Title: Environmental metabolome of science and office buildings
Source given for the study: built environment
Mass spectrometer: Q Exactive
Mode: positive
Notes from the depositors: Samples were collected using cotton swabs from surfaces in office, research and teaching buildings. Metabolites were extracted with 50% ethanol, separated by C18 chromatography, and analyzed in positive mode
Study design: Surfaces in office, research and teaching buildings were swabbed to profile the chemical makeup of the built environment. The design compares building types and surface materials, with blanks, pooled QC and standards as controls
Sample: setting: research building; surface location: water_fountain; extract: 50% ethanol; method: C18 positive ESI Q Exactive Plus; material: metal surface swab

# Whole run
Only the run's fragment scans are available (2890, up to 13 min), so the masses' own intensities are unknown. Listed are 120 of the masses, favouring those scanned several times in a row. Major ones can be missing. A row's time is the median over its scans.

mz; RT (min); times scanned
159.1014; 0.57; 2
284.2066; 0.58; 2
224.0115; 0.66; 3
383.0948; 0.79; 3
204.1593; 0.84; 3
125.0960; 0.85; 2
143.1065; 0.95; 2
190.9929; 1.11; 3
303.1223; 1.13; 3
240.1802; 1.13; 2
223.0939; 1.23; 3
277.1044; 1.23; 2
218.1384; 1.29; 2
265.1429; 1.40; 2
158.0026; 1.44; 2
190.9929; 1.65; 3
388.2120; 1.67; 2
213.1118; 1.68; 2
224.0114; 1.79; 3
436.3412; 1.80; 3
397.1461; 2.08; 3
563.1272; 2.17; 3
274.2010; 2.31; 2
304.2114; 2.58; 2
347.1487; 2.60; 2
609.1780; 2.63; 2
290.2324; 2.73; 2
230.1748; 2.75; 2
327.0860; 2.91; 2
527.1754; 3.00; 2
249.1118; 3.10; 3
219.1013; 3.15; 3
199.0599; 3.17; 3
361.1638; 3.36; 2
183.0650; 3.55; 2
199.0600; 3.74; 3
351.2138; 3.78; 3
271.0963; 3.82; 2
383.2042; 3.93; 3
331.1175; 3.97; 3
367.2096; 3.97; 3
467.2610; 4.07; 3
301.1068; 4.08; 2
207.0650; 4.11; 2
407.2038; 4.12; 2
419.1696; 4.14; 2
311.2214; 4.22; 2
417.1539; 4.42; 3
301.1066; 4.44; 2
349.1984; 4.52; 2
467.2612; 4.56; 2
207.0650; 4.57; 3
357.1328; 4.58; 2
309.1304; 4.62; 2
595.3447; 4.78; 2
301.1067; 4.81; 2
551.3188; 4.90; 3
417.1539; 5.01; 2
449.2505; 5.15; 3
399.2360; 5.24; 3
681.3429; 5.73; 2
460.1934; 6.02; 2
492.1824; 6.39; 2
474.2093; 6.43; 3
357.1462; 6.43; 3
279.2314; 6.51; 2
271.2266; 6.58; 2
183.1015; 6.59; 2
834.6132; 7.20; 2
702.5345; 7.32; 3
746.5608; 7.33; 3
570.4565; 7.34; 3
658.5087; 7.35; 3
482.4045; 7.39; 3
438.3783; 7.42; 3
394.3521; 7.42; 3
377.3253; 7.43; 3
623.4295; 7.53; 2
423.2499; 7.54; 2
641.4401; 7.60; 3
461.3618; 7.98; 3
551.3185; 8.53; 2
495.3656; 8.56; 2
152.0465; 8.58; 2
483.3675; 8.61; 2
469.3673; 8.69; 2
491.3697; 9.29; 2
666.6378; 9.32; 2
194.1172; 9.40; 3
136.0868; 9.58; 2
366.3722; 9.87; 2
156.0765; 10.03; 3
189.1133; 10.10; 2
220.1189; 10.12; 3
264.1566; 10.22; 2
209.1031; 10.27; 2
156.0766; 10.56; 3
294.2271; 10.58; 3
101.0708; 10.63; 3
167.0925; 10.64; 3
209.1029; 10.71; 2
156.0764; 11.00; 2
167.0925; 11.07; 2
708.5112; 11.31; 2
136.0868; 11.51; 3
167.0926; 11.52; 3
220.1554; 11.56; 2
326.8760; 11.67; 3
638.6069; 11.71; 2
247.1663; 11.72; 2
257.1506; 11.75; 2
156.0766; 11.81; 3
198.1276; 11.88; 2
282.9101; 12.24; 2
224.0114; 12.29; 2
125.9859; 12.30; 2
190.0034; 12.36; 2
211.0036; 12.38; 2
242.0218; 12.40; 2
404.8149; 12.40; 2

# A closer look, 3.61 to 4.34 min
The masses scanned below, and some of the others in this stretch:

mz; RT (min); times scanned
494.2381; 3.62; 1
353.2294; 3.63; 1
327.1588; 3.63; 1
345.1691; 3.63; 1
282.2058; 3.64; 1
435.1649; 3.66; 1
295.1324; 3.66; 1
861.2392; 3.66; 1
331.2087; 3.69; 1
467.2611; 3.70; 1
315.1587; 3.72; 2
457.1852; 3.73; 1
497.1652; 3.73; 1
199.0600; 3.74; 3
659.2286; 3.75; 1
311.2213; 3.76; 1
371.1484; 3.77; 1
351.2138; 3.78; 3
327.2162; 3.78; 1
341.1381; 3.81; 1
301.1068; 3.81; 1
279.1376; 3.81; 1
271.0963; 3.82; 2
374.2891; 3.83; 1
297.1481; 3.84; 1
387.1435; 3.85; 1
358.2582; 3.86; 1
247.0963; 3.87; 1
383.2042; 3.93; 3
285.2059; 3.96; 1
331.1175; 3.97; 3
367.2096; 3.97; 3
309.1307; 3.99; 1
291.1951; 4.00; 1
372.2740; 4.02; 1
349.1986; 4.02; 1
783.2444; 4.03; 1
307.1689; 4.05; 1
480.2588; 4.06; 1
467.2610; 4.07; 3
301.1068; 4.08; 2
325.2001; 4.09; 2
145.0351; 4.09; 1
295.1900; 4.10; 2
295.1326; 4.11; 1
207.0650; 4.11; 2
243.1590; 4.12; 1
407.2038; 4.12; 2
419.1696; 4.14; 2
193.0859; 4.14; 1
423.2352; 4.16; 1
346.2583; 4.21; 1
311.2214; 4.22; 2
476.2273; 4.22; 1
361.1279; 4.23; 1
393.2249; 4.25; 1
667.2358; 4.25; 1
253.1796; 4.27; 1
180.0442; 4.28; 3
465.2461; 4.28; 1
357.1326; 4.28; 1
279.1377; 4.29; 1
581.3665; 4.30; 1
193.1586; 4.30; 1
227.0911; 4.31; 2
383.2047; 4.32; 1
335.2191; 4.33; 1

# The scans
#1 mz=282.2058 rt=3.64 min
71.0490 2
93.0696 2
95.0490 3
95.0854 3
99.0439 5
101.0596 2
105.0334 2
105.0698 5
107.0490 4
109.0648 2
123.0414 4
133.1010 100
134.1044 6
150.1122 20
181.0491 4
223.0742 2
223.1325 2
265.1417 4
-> Likely formula C16H27NO3 ([M+H]+, ion C16H28NO3+).
Annotated peaks: 99.0439 C5H7O2+ (loss of C11H21NO) | 105.0698 C8H9+ (loss of C8H19NO3) | 133.1010 C10H13+ (loss of C6H15NO3) | 150.1122 C6H16NO3+ (loss of C10H12)

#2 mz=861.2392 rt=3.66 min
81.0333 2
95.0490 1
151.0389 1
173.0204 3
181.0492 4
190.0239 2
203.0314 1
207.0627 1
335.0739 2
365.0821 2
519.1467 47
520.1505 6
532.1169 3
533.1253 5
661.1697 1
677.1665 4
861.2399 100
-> Tentative composition C38H46NaO21+. Another ion of the same compound would help confirm this.
Annotated peaks: 81.0333 C5H5O+ | 173.0204 C8H6NaO3+ | 181.0492 C9H9O4+ | 519.1467 C23H28NaO12+ | 533.1253 C23H26NaO13+ | 677.1665 C29H34NaO17+ (loss of C9H12O4) | 861.2399 C38H46NaO21+ precursor

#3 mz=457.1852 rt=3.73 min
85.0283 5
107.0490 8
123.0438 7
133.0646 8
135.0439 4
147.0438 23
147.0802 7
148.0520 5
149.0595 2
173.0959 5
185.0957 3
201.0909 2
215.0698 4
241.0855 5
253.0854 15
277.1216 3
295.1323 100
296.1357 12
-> Ion formula C25H29O8+; adduct and structure open.
Annotated peaks: 85.0283 C4H5O2+ | 107.0490 C7H7O+ | 123.0438 C7H7O2+ | 133.0646 C9H9O+ | 147.0438 C9H7O2+ | 147.0802 C10H11O+ | 173.0959 C12H13O+ | 241.0855 C15H13O3+ | 253.0854 C16H13O3+ | 295.1323 C19H19O3+ (loss of C6H10O5)

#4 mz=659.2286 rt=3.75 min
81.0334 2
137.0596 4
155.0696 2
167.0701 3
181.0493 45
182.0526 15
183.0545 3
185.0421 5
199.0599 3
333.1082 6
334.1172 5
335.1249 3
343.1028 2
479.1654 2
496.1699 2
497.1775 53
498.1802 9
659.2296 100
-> Mass differences fit C6H10O5 to 497.1775. Low-mass fragments fit 167.0701 C9H11O3+, 137.0596 C8H9O2+.

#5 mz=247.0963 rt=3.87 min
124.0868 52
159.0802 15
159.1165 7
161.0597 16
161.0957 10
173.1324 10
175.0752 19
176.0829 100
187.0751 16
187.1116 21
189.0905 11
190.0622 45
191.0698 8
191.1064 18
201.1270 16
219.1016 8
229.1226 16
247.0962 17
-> Ion formula C14H15O4+; adduct and structure open.
Annotated peaks: 159.0802 C11H11O+ (loss of C3H4O3) | 159.1165 C12H15+ (loss of C2O4) | 161.0597 C10H9O2+ (loss of C4H6O2) | 161.0957 C11H13O+ (loss of C3H2O3) | 175.0752 C11H11O2+ (loss of C3H4O2) | 176.0829 C11H12O2+• | 187.0751 C12H11O2+ (loss of C2H4O2) | 189.0905 C12H13O2+ (loss of C2H2O2) | 190.0622 C11H10O3+• | 191.0698 C11H11O3+ (loss of C3H4O) | 191.1064 C12H15O2+ (loss of C2O2) | 219.1016 C13H15O3+ (loss of CO) | 247.0962 C14H15O4+ precursor

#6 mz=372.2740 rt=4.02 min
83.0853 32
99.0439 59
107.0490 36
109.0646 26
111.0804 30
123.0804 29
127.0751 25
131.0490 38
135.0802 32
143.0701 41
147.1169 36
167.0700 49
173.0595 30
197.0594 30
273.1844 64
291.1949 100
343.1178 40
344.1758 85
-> Likely formula C20H34O5 ([M+NH4]+, ion C20H38NO5+).
Annotated peaks: 83.0853 C6H11+ | 99.0439 C5H7O2+ | 107.0490 C7H7O+ | 109.0646 C7H9O+ | 111.0804 C7H11O+ | 123.0804 C8H11O+ | 127.0751 C7H11O2+ | 131.0490 C9H7O+ | 135.0802 C9H11O+ | 143.0701 C7H11O3+ | 147.1169 C11H15+ | 167.0700 C9H11O3+ | 173.0595 C11H9O2+ | 273.1844 C18H25O2+ | 291.1949 C18H27O3+

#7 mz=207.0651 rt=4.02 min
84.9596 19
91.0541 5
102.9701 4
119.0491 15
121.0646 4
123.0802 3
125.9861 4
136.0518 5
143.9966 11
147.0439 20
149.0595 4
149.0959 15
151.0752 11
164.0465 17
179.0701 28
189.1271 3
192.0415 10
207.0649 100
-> Likely formula C11H10O4 ([M+H]+, ion C11H11O4+).
Annotated peaks: 91.0541 C7H7+ (loss of C4H4O4) | 119.0491 C8H7O+ (loss of C3H4O3) | 121.0646 C8H9O+ (loss of C3H2O3) | 123.0802 C8H11O+ (loss of C3O3) | 136.0518 C8H8O2+• | 147.0439 C9H7O2+ (loss of C2H4O2) | 149.0595 C9H9O2+ (loss of C2H2O2) | 151.0752 C9H11O2+ (loss of C2O2) | 164.0465 C9H8O3+• | 179.0701 C10H11O3+ (loss of CO) | 192.0415 C10H8O4+• | 207.0649 C11H11O4+ precursor

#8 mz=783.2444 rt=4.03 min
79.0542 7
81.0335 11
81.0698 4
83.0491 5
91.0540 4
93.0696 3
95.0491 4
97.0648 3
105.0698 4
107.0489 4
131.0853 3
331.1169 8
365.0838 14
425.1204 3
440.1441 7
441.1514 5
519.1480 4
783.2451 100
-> Likely formula C37H44O17 ([M+Na]+, ion C37H44NaO17+).
Ranked candidates for C37H44O17 [M+Na]+: COc1cc(C(=O)OCC2OC(Oc3c(OC)cc(C4OCC5C(c6cc(OC)c(O)c(OC)c6)OCC45)cc3OC)C(O)C(O)C2O)cc(OC)c1O (in silico) 18% | something else 82%
Annotated peaks: 79.0542 C6H7+ | 81.0335 C5H5O+ | 81.0698 C6H9+ | 83.0491 C5H7O+ | 91.0540 C7H7+ | 93.0696 C7H9+ | 95.0491 C6H7O+ | 97.0648 C6H9O+ | 105.0698 C8H9+ | 107.0489 C7H7O+ | 131.0853 C10H11+ | 331.1169 C18H19O6+ | 365.0838 C15H18NaO9+ | 425.1204 C21H22NaO8+ | 440.1441 C22H25NaO8+• | 441.1514 C22H26NaO8+ | 783.2451 C37H44NaO17+ precursor

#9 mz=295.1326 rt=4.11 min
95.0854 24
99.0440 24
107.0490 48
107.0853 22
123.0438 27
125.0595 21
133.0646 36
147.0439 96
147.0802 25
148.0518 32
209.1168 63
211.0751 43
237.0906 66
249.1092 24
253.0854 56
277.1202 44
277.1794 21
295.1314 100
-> Ion formula C19H19O3+; adduct and structure open.
Annotated peaks: 95.0854 C7H11+ | 99.0440 C5H7O2+ (loss of C14H12O) | 107.0490 C7H7O+ (loss of C12H12O2) | 107.0853 C8H11+ (loss of C11H8O3) | 123.0438 C7H7O2+ (loss of C12H12O) | 125.0595 C7H9O2+ (loss of C12H10O) | 133.0646 C9H9O+ (loss of C10H10O2) | 147.0439 C9H7O2+ (loss of C10H12O) | 147.0802 C10H11O+ (loss of C9H8O2) | 148.0518 C9H8O2+• | 211.0751 C14H11O2+ (loss of C5H8O) | 237.0906 C16H13O2+ (loss of C3H6O) | 253.0854 C16H13O3+ (loss of C3H6) | 295.1314 C19H19O3+ precursor

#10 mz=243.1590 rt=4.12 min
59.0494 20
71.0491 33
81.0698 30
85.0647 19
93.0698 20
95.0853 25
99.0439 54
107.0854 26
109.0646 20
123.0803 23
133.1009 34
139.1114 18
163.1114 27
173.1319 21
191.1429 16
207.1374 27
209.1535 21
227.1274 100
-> Likely formula C13H22O4 ([M+H]+, ion C13H23O4+).
Annotated peaks: 59.0494 C3H7O+ (loss of C10H16O3) | 71.0491 C4H7O+ (loss of C9H16O3) | 81.0698 C6H9+ (loss of C7H14O4) | 85.0647 C5H9O+ (loss of C8H14O3) | 93.0698 C7H9+ (loss of C6H14O4) | 95.0853 C7H11+ (loss of C6H12O4) | 99.0439 C5H7O2+ (loss of C8H16O2) | 107.0854 C8H11+ (loss of C5H12O4) | 109.0646 C7H9O+ (loss of C6H14O3) | 123.0803 C8H11O+ (loss of C5H12O3) | 133.1009 C10H13+ | 139.1114 C9H15O+ (loss of C4H8O3) | 163.1114 C11H15O+ | 207.1374 C13H19O2+ (loss of 2 H2O) | 227.1274 C12H19O4+ (loss of CH4)

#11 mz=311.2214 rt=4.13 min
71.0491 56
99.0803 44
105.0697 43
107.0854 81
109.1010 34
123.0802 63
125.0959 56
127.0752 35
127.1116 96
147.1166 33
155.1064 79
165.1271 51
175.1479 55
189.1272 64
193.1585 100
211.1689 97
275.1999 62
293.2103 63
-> Ion formula C18H31O4+; adduct and structure open.
Annotated peaks: 71.0491 C4H7O+ | 99.0803 C6H11O+ | 105.0697 C8H9+ | 107.0854 C8H11+ | 109.1010 C8H13+ | 123.0802 C8H11O+ (loss of C10H20O3) | 125.0959 C8H13O+ (loss of C10H18O3) | 127.0752 C7H11O2+ (loss of C11H20O2) | 127.1116 C8H15O+ (loss of C10H16O3) | 147.1166 C11H15+ (loss of C7H16O4) | 155.1064 C9H15O2+ (loss of C9H16O2) | 165.1271 C11H17O+ (loss of C7H14O3) | 175.1479 C13H19+ (loss of C5H12O4) | 193.1585 C13H21O+ (loss of C5H10O3) | 211.1689 C13H23O2+ (loss of C5H8O2) | 275.1999 C18H27O2+ (loss of 2 H2O) | 293.2103 C18H29O3+ (loss of H2O)

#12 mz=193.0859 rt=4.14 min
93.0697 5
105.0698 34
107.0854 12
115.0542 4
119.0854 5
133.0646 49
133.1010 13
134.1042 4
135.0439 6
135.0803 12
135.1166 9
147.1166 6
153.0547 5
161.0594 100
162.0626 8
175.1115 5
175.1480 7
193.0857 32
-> Ion formula C11H13O3+; adduct and structure open.
Annotated peaks: 93.0697 C7H9+ (loss of C4H4O3) | 105.0698 C8H9+ (loss of C3H4O3) | 107.0854 C8H11+ (loss of C3H2O3) | 115.0542 C9H7+ (loss of C2H6O3) | 119.0854 C9H11+ (loss of C2H2O3) | 133.0646 C9H9O+ (loss of C2H4O2) | 135.0439 C8H7O2+ (loss of C3H6O) | 135.0803 C9H11O+ (loss of C2H2O2) | 153.0547 C8H9O3+ (loss of C3H4) | 161.0594 C10H9O2+ (loss of CH4O) | 193.0857 C11H13O3+ precursor

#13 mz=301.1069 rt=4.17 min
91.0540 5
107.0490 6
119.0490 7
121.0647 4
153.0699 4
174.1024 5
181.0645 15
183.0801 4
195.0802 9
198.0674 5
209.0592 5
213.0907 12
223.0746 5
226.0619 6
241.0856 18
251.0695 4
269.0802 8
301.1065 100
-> Likely formula C17H16O5 ([M+H]+, ion C17H17O5+).
Annotated peaks: 91.0540 C7H7+ | 107.0490 C7H7O+ (loss of C10H10O4) | 119.0490 C8H7O+ (loss of C9H10O4) | 121.0647 C8H9O+ (loss of C9H8O4) | 153.0699 C12H9+ (loss of C5H8O5) | 181.0645 C13H9O+ (loss of C4H8O4) | 183.0801 C13H11O+ (loss of C4H6O4) | 195.0802 C14H11O+ (loss of C3H6O4) | 198.0674 C13H10O2+• | 209.0592 C14H9O2+ (loss of C3H8O3) | 213.0907 C14H13O2+ (loss of C3H4O3) | 223.0746 C15H11O2+ (loss of C2H6O3) | 226.0619 C14H10O3+• | 241.0856 C15H13O3+ (loss of C2H4O2) | 251.0695 C16H11O3+ | 269.0802 C16H13O4+ (loss of CH4O) | 301.1065 C17H17O5+ precursor

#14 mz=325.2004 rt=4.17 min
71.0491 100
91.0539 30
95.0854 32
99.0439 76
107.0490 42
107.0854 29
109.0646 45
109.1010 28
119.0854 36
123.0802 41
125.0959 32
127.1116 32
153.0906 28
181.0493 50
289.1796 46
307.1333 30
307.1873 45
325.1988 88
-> Precursor ion composition C18H29O5+; no structure assigned.
Annotated peaks: 71.0491 C4H7O+ | 91.0539 C7H7+ | 95.0854 C7H11+ | 99.0439 C5H7O2+ | 107.0490 C7H7O+ | 107.0854 C8H11+ | 109.0646 C7H9O+ | 109.1010 C8H13+ | 119.0854 C9H11+ | 123.0802 C8H11O+ | 125.0959 C8H13O+ | 127.1116 C8H15O+ (loss of C10H14O4) | 153.0906 C9H13O2+ (loss of C9H16O3) | 181.0493 C9H9O4+ (loss of C9H20O) | 289.1796 C18H25O3+ (loss of 2 H2O) | 325.1988 C18H29O5+ precursor

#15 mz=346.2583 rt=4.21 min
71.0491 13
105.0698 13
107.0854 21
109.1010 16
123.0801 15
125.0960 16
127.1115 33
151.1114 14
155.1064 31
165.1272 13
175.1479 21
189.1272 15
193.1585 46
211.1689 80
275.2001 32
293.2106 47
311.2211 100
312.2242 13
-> Likely formula C18H32O5 ([M+NH4]+, ion C18H36NO5+).
Annotated peaks: 71.0491 C4H7O+ | 105.0698 C8H9+ | 107.0854 C8H11+ | 109.1010 C8H13+ | 123.0801 C8H11O+ | 125.0960 C8H13O+ | 127.1115 C8H15O+ | 151.1114 C10H15O+ | 155.1064 C9H15O2+ (loss of C9H21NO3) | 165.1272 C11H17O+ | 175.1479 C13H19+ | 189.1272 C13H17O+ | 211.1689 C13H23O2+ (loss of C5H13NO3) | 275.2001 C18H27O2+ | 293.2106 C18H29O3+ (loss of 2 H2O + NH3) | 311.2211 C18H31O4+ (loss of H2O + NH3)

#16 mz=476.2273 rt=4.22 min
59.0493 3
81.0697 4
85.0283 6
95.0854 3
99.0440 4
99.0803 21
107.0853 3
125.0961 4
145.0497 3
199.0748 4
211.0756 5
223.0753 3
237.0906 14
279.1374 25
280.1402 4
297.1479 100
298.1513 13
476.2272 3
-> Likely formula C25H30O8 ([M+NH4]+, ion C25H34NO8+).
Ranked candidates for C25H30O8 [M+NH4]+: O=C1CCCCc2ccc(O)c(c2)-c2cc(ccc2OC2OC(CO)C(O)C(O)C2O)CC1 14% | O=C1CCCCc2ccc(OC3OC(CO)C(O)C(O)C3O)c(c2)Oc2ccc(cc2)CC1 11% | something else 75%
Annotated peaks: 85.0283 C4H5O2+ | 99.0440 C5H7O2+ | 99.0803 C6H11O+ | 211.0756 C14H11O2+ | 237.0906 C16H13O2+ | 279.1374 C19H19O2+ (loss of C6H15NO6) | 297.1479 C19H21O3+ (loss of C6H13NO5) | 476.2272 C25H34NO8+ precursor

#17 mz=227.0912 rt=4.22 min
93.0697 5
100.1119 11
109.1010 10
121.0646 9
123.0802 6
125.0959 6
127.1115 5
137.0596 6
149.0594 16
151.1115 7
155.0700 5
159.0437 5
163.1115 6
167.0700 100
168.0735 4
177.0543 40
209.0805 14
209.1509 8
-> Likely formula C11H14O5 ([M+H]+, ion C11H15O5+).
Annotated peaks: 93.0697 C7H9+ (loss of C4H6O5) | 109.1010 C8H13+ (loss of C3H2O5) | 121.0646 C8H9O+ (loss of C3H6O4) | 123.0802 C8H11O+ (loss of C3H4O4) | 125.0959 C8H13O+ (loss of C3H2O4) | 127.1115 C8H15O+ (loss of C3O4) | 137.0596 C8H9O2+ (loss of C3H6O3) | 149.0594 C9H9O2+ (loss of C2H6O3) | 155.0700 C8H11O3+ (loss of C3H4O2) | 159.0437 C10H7O2+ | 167.0700 C9H11O3+ (loss of C2H4O2) | 177.0543 C10H9O3+ | 209.0805 C11H13O4+ (loss of H2O)

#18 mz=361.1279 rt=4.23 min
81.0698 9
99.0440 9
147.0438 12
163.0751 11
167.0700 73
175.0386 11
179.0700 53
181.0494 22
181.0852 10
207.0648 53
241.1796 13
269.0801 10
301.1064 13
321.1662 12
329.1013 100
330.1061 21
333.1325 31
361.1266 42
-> Likely formula C19H20O7 ([M+H]+, ion C19H21O7+).
Annotated peaks: 81.0698 C6H9+ | 99.0440 C5H7O2+ | 147.0438 C9H7O2+ | 163.0751 C10H11O2+ (loss of C9H10O5) | 167.0700 C9H11O3+ (loss of C10H10O4) | 175.0386 C10H7O3+ (loss of C9H14O4) | 179.0700 C10H11O3+ (loss of C9H10O4) | 181.0494 C9H9O4+ (loss of C10H12O3) | 181.0852 C10H13O3+ (loss of C9H8O4) | 207.0648 C11H11O4+ (loss of C8H10O3) | 269.0801 C16H13O4+ (loss of C3H8O3) | 301.1064 C17H17O5+ (loss of C2H4O2) | 329.1013 C18H17O6+ (loss of CH4O) | 333.1325 C18H21O6+ (loss of CO) | 361.1266 C19H21O7+ precursor

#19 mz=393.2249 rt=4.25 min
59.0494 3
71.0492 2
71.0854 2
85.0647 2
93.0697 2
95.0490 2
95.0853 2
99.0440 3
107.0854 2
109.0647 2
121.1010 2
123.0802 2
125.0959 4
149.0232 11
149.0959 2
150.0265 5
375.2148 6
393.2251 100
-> Mass differences fit H2O to 375.2148. Low-mass fragments fit 149.0959 C10H13O+, 125.0959 C8H13O+, 123.0802 C8H11O+, 121.1010 C9H13+, 109.0647 C7H9O+, 107.0854 C8H11+, 99.0440 C5H7O2+, 95.0853 C7H11+, 95.0490 C6H7O+, 93.0697 C7H9+, 85.0647 C5H9O+, 71.0854 C5H11+, 71.0492 C4H7O+, 59.0494 C3H7O+.

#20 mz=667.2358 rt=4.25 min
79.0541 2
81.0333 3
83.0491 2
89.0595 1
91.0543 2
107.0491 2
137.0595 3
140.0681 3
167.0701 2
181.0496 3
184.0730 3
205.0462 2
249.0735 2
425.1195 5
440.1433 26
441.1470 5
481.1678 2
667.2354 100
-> [M+Na]+ of C33H40O13; a weak lead is COc1cc(C(O)C(CO)Oc2c(OC)cc(C3OCC4C(c5cc(OC)c(O)c(OC)c5)OCC34)cc2OC)cc(OC)c1O or something close to it.
Ranked candidates for C33H40O13 [M+Na]+: COc1cc(C(O)C(CO)Oc2c(OC)cc(C3OCC4C(c5cc(OC)c(O)c(OC)c5)OCC34)cc2OC)cc(OC)c1O 32% | COc1cc(C2OCC3C(c4cc(OC)c(OC(CO)C(O)c5ccc(OC)c(O)c5OC)c(OC)c4)OCC23)cc(OC)c1O 21% | something else 47%
Annotated peaks: 79.0541 C6H7+ | 81.0333 C5H5O+ | 83.0491 C5H7O+ | 89.0595 C4H9O2+ | 91.0543 C7H7+ | 107.0491 C7H7O+ | 137.0595 C8H9O2+ | 167.0701 C9H11O3+ | 181.0496 C9H9O4+ | 205.0462 C9H10NaO4+ | 249.0735 C11H14NaO5+ | 425.1195 C21H22NaO8+ | 440.1433 C22H25NaO8+• | 481.1678 C21H30NaO11+ (loss of C12H10O2) | 667.2354 C33H40NaO13+ precursor

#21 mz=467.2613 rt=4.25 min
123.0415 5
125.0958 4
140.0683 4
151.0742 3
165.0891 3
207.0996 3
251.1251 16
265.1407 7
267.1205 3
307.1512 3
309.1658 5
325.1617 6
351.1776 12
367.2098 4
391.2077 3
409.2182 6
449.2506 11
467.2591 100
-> Likely formula C23H40O8 ([M+Na]+, ion C23H40NaO8+).
Annotated peaks: 123.0415 C5H8NaO2+ | 125.0958 C8H13O+ | 165.0891 C8H14NaO2+ | 207.0996 C10H16NaO3+ | 251.1251 C12H20NaO4+ | 265.1407 C13H22NaO4+ | 267.1205 C12H20NaO5+ | 307.1512 C15H24NaO5+ (loss of C8H16O3) | 309.1658 C15H26NaO5+ (loss of C8H14O3) | 325.1617 C15H26NaO6+ (loss of C8H14O2) | 351.1776 C17H28NaO6+ (loss of C6H12O2) | 367.2098 C18H32NaO6+ (loss of C5H8O2) | 391.2077 C20H32NaO6+ (loss of C3H8O2) | 409.2182 C20H34NaO7+ (loss of C3H6O) | 449.2506 C23H38NaO7+ (loss of H2O) | 467.2591 C23H40NaO8+ precursor

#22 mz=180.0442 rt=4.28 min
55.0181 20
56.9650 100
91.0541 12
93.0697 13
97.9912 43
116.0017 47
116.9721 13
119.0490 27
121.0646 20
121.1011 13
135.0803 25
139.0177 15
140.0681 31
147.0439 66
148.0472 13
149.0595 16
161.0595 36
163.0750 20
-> Low-mass fragments fit 55.0181 C3H3O+.

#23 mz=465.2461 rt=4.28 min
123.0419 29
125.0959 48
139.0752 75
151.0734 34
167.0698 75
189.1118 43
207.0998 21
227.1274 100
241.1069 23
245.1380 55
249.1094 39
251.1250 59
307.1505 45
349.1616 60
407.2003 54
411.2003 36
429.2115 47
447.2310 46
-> Low-mass fragments fit 139.0752 C8H11O2+, 125.0959 C8H13O+.

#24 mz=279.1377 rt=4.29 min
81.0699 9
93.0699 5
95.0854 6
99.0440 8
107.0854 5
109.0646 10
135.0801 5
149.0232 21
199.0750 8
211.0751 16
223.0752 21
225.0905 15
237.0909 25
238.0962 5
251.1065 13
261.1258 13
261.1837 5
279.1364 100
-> Likely formula C19H18O2 ([M+H]+, ion C19H19O2+).
Ranked candidates for C19H18O2 [M+H]+: Oc1ccc2cc1-c1cc(ccc1O)CCC=CC=CC2 20% | Oc1ccc2cc1Oc1ccc(cc1)CCC=CC=CC2 8% | something else 72%
Annotated peaks: 81.0699 C6H9+ (loss of C13H10O2) | 93.0699 C7H9+ (loss of C12H10O2) | 95.0854 C7H11+ (loss of C12H8O2) | 99.0440 C5H7O2+ (loss of C14H12) | 107.0854 C8H11+ (loss of C11H8O2) | 109.0646 C7H9O+ (loss of C12H10O) | 135.0801 C9H11O+ (loss of C10H8O) | 199.0750 C13H11O2+ (loss of C6H8) | 211.0751 C14H11O2+ (loss of C5H8) | 223.0752 C15H11O2+ (loss of C4H8) | 225.0905 C15H13O2+ (loss of C4H6) | 237.0909 C16H13O2+ (loss of C3H6) | 251.1065 C17H15O2+ (loss of C2H4) | 279.1364 C19H19O2+ precursor

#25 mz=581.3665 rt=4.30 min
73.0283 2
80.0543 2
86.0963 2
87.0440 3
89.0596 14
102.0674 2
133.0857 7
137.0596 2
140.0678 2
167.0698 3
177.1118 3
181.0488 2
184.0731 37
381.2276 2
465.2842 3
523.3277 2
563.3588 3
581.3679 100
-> Candidate ion formulas, none certain: C32H53O9+ 0.70. The first would be C32H52O9 as [M+H]+. Under C32H53O9+: fragments: 563.3588 C32H51O8+, 465.2842 C26H41O7+, 381.2276 C21H33O6+, 181.0488 C9H9O4+, 167.0698 C9H11O3+, 137.0596 C8H9O2+, 87.0440 C4H7O2+, 73.0283 C3H5O2+.

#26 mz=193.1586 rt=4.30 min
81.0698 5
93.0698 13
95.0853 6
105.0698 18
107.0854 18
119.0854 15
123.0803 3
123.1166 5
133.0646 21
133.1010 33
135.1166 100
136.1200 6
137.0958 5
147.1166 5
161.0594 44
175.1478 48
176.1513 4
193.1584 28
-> Likely formula C13H20O ([M+H]+, ion C13H21O+).
Ranked candidates for C13H20O [M+H]+: Ionone, CC(=O)C=CC1C(C)=CCCC1(C)C 5% | 1-(3-methyl-6-prop-1-en-2-ylcyclohex-2-en-1-yl)propan-2-one, C=C(C)C1CCC(C)=CC1CC(C)=O 5% | pseudoionone, CC(=O)C=CC=C(C)CCC=C(C)C 4% | something else 86%
Annotated peaks: 81.0698 C6H9+ (loss of C7H12O) | 93.0698 C7H9+ (loss of C6H12O) | 95.0853 C7H11+ (loss of C6H10O) | 105.0698 C8H9+ (loss of C5H12O) | 107.0854 C8H11+ (loss of C5H10O) | 119.0854 C9H11+ (loss of C4H10O) | 123.1166 C9H15+ (loss of C4H6O) | 133.1010 C10H13+ (loss of C3H8O) | 135.1166 C10H15+ (loss of C3H6O) | 137.0958 C9H13O+ (loss of C4H8) | 147.1166 C11H15+ (loss of C2H6O) | 175.1478 C13H19+ (loss of H2O) | 193.1584 C13H21O+ precursor

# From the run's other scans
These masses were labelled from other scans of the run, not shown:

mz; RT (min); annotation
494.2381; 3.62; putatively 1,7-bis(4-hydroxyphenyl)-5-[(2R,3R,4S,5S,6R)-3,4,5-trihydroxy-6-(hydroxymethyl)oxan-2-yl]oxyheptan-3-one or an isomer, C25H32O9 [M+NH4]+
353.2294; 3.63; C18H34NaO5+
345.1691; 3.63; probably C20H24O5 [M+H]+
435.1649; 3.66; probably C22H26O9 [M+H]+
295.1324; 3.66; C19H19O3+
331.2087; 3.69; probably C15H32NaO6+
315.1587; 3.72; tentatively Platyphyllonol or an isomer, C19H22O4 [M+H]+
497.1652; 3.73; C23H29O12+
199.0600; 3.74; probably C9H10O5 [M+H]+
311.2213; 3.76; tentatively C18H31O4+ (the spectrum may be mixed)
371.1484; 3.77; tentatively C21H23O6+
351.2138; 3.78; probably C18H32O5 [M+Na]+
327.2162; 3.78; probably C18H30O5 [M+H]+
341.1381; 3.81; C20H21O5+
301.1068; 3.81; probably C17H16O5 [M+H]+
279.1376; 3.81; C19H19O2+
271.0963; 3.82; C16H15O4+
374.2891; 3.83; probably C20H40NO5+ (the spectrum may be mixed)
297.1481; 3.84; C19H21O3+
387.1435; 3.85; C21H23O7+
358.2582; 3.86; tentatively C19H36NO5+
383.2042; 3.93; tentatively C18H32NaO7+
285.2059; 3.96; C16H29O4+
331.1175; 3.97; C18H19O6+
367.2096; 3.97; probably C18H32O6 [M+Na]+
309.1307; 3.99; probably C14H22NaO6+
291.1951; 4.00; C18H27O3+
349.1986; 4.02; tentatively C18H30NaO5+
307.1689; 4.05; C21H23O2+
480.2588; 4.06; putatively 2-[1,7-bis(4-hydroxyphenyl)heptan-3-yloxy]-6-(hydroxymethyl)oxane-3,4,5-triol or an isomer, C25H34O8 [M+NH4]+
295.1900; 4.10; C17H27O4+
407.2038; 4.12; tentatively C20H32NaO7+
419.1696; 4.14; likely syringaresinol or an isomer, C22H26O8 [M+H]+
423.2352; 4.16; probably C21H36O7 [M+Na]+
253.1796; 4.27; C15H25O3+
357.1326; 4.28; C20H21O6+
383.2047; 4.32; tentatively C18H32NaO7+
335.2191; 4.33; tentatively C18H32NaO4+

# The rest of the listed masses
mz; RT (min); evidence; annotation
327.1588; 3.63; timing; probably [M+H-H2O]+ of the molecule that gives 345.1691 (C20H24O5)
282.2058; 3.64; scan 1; probably C16H27NO3 [M+H]+
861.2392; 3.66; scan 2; tentatively C38H46NaO21+
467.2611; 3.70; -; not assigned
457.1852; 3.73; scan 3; C25H29O8+
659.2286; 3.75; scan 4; not assigned
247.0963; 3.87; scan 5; C14H15O4+
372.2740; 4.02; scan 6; probably C20H34O5 [M+NH4]+
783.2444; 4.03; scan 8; probably C37H44O17 [M+Na]+
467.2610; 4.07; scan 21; probably C23H40O8 [M+Na]+
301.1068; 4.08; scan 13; probably C17H16O5 [M+H]+
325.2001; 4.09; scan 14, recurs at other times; C18H29O5+ (perhaps background, or a peak's tail)
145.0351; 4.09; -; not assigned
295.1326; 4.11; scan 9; C19H19O3+
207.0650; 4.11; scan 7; probably C11H10O4 [M+H]+
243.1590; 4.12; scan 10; probably C13H22O4 [M+H]+
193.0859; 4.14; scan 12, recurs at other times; C11H13O3+ (perhaps background, or a peak's tail)
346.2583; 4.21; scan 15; probably C18H32O5 [M+NH4]+
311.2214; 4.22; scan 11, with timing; probably [M+H-H2O]+ of the molecule that gives 346.2583 (C18H32O5)
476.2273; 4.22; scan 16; probably C25H30O8 [M+NH4]+
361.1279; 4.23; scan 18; probably C19H20O7 [M+H]+
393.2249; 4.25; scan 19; not assigned
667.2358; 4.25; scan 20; tentatively COc1cc(C(O)C(CO)Oc2c(OC)cc(C3OCC4C(c5cc(OC)c(O)c(OC)c5)OCC34)cc2OC)cc(OC)c1O or an isomer, C33H40O13 [M+Na]+
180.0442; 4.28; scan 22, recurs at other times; not assigned (perhaps background, or a peak's tail)
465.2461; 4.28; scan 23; not assigned
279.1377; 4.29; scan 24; probably C19H18O2 [M+H]+
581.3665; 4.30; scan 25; not assigned
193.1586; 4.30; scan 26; probably C13H20O [M+H]+
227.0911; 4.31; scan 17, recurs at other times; probably C11H14O5 [M+H]+ (perhaps background, or a peak's tail)

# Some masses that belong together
- At 3.63 min, 2 masses probably come from one molecule, C20H24O5: 345.1691 [M+H]+ and 327.1588 [M+H-H2O]+.
- At 4.21 min, 2 masses probably come from one molecule, C18H32O5: 346.2583 [M+NH4]+ and 311.2214 [M+H-H2O]+.